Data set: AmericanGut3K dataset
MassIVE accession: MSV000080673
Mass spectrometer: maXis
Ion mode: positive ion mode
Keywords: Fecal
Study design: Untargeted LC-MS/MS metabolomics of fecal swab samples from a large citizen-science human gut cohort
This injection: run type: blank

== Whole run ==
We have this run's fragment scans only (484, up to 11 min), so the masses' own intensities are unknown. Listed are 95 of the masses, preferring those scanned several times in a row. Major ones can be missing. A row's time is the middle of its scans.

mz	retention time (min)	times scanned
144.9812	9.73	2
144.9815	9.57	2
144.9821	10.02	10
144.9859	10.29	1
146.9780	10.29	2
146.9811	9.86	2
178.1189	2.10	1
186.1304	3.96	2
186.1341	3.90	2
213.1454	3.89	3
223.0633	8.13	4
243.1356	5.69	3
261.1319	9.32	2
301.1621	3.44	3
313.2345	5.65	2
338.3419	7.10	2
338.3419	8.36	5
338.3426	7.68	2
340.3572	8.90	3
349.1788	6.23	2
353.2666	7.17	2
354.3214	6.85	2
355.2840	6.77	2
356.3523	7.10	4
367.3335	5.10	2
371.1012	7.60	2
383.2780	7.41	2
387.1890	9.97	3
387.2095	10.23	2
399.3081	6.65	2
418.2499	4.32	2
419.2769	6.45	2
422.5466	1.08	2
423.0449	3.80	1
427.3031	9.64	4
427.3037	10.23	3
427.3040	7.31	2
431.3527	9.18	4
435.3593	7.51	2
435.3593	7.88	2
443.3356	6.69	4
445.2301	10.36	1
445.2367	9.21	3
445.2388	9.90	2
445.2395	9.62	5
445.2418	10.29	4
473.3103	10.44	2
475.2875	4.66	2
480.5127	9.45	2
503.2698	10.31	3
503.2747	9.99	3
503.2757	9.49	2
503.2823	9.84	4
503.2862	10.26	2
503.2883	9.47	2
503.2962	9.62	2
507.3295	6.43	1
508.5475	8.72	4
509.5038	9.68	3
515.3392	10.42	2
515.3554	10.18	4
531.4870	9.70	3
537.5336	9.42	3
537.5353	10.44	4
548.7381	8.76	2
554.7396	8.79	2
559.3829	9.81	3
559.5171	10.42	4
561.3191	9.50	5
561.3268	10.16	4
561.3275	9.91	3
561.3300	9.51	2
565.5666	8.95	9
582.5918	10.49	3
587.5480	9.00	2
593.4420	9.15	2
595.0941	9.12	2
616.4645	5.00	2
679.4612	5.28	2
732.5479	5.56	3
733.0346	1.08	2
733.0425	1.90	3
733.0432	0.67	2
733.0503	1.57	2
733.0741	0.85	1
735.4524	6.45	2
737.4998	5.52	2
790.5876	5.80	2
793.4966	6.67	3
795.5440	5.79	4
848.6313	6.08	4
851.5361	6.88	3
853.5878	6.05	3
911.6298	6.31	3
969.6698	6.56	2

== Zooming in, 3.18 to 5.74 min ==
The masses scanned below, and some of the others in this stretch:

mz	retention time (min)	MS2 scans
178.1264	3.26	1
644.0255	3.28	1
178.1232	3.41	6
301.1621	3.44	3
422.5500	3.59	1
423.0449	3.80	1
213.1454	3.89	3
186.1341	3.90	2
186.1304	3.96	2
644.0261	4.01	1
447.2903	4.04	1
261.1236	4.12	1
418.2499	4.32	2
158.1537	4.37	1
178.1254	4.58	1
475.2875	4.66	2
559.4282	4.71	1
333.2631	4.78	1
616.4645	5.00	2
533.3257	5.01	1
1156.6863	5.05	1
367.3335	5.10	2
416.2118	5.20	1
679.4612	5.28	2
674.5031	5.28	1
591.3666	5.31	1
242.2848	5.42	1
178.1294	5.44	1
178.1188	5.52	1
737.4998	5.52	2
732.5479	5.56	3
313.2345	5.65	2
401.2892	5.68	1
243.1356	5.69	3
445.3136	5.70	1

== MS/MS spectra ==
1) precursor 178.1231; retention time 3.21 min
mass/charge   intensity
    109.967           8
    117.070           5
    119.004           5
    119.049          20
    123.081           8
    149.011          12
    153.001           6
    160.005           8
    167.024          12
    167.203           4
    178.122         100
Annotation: Ion formula probably C11H16NO+.

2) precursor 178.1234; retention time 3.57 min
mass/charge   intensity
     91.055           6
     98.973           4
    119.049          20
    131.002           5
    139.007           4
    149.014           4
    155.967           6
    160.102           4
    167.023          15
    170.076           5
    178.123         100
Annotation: Ion formula probably C11H16NO+.

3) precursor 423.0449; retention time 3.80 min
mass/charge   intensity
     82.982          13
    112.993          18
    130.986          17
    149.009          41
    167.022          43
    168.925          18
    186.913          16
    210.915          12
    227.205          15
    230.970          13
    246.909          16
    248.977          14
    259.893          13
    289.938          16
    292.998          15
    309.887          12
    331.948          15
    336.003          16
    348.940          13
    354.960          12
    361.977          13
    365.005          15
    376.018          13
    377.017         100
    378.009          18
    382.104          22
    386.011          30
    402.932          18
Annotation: Formula candidates: C12H15N4O11S+ 0.09. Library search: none.

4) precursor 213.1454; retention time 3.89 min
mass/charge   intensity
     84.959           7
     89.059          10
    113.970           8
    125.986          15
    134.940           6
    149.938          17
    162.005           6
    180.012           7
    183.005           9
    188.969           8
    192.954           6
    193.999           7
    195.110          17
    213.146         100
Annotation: Ion formula probably C10H22NaO3+. This ion alone may not settle the call.

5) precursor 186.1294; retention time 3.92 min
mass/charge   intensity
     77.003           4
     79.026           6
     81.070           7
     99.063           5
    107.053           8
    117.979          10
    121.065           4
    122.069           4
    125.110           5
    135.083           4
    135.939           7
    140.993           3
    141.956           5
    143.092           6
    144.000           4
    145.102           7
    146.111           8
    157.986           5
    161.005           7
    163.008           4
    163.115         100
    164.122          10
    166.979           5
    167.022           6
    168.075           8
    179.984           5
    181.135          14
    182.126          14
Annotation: By mass alone: 81.070 C6H9+. No confident formula. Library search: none.

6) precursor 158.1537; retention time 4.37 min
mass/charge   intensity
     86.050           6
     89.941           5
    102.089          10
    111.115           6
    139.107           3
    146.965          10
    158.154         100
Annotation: Ion formula probably C9H20NO+.

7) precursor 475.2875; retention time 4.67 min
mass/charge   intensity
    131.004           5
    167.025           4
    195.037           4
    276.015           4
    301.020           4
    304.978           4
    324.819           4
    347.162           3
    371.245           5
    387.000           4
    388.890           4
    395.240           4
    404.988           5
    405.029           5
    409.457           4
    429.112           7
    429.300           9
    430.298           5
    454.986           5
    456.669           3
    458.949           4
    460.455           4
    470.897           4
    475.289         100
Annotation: Ion formula probably C28H43O4S+. A better scan would help confirm this.

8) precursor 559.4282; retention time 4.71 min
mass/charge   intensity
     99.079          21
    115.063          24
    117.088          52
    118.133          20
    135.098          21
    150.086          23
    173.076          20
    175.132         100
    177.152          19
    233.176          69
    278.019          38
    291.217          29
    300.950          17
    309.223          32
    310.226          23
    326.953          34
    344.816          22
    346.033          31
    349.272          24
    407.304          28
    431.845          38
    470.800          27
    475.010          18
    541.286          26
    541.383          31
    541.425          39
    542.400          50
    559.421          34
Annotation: Neutral losses: NH3 to 542.400. By mass alone: 118.133 C5H16N3+. No confident formula. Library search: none.

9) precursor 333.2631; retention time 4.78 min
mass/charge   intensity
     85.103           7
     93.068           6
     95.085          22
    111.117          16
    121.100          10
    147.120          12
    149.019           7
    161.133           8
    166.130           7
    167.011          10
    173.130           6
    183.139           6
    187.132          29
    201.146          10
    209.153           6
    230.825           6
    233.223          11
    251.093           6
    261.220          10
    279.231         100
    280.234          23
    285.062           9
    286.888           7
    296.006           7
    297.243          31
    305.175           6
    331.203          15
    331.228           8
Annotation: C18H37O5+; most likely C18H36O5 as [M+H]+. No structure assigned.
Peak assignments: 297.243: C18H33O3+ (2 H2O lost); 279.231: C18H31O2+ (3 H2O lost); 261.220: C18H29O+; 187.132: C10H19O3+; 111.117: C8H15+; 95.085: C7H11+

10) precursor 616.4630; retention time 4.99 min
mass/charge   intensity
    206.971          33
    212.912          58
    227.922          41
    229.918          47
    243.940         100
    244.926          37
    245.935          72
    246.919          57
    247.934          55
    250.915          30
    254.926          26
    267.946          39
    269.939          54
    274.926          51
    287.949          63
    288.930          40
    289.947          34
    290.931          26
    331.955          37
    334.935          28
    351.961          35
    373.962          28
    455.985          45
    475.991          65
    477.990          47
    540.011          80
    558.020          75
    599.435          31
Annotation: Ion formula probably C30H66NO11+. A better scan would help confirm this. Some main peaks are unassigned, so the spectrum may be mixed.

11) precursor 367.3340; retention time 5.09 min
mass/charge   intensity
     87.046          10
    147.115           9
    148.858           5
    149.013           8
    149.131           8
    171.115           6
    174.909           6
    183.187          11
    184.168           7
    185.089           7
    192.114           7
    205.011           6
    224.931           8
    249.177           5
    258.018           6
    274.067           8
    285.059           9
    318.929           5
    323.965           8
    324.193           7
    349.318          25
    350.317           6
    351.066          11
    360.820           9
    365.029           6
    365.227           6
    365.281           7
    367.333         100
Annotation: Ion formula probably C22H43N2O2+. A better scan would help confirm this.

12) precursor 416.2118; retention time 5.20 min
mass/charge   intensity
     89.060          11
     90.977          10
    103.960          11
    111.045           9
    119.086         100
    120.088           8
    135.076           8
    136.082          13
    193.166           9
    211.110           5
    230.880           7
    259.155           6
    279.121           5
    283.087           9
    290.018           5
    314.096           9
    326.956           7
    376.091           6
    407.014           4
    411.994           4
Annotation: By mass alone: 119.086 C9H11+, 89.060 C4H9O2+. No confident formula. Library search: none.

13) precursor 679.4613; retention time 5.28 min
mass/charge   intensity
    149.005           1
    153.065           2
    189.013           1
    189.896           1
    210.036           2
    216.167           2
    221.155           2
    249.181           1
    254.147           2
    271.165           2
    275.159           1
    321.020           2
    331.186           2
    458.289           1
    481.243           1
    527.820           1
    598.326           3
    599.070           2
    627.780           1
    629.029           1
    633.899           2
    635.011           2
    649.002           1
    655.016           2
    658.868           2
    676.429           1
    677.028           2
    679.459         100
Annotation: Ion formula probably C33H68NaO12+. This ion alone may not settle the call.

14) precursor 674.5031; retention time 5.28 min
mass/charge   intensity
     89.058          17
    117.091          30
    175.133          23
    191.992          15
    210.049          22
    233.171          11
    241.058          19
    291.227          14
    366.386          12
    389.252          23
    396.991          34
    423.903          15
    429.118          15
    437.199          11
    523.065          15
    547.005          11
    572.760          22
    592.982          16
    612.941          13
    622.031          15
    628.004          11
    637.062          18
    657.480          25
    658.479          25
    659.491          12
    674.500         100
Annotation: Ion formula C33H72NO12+; adduct and structure open. A better scan would help confirm this.

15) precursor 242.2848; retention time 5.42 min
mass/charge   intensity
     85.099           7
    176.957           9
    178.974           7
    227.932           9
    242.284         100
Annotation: Ion formula probably C16H36N+.

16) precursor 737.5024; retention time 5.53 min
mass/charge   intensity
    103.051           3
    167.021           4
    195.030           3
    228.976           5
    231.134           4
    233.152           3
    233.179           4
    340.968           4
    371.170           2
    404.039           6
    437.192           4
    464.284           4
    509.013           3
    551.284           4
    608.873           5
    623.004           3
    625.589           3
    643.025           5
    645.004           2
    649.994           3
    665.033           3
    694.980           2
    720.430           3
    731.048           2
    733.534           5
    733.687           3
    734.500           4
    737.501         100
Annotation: Ion formula C36H74NaO13+; adduct and structure open. This ion alone may not settle the call.

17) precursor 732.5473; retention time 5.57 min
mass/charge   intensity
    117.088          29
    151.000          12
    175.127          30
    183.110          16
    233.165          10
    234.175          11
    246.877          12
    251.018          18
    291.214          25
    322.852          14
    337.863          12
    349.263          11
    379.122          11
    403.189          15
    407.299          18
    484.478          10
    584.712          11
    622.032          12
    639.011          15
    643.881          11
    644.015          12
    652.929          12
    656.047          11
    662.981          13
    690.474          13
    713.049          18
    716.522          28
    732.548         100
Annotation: Ion formula probably C36H78NO13+. A better scan would help confirm this. Some main peaks are unassigned, so the spectrum may be mixed.

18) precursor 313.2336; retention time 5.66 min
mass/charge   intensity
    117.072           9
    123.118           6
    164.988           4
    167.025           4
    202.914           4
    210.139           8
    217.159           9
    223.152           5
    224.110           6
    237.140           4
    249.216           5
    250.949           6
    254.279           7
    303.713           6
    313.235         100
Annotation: Ion formula probably C16H34NaO4+. This ion alone may not settle the call.

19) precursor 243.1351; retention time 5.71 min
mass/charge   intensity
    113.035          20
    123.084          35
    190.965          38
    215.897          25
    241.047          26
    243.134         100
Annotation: Ion formula probably C14H20NaO2+. A better scan would help confirm this.

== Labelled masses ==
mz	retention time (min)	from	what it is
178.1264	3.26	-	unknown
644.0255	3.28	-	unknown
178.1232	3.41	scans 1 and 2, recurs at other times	tentatively C11H16NO+ (perhaps background, or a peak's tail)
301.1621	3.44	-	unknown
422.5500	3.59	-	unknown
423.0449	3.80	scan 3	unknown
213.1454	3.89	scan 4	tentatively C10H22NaO3+
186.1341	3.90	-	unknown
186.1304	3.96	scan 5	unknown
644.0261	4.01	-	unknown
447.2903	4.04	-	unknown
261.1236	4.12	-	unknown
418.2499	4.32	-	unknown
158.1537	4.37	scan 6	tentatively C9H20NO+
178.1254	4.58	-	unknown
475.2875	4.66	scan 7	tentatively C28H43O4S+
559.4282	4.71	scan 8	unknown
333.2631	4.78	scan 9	probably C18H36O5 [M+H]+
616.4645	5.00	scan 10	tentatively C30H66NO11+ (the spectrum may be mixed)
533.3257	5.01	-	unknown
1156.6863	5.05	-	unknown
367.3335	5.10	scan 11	tentatively C22H43N2O2+
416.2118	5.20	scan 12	unknown
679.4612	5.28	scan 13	tentatively C33H68NaO12+
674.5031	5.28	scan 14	probably C33H72NO12+
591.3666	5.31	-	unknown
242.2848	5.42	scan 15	tentatively C16H36N+
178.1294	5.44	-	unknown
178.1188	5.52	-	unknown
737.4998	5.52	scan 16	probably C36H74NaO13+
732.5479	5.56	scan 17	tentatively C36H78NO13+ (the spectrum may be mixed)
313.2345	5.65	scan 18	tentatively C16H34NaO4+
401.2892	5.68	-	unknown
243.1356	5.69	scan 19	tentatively C14H20NaO2+
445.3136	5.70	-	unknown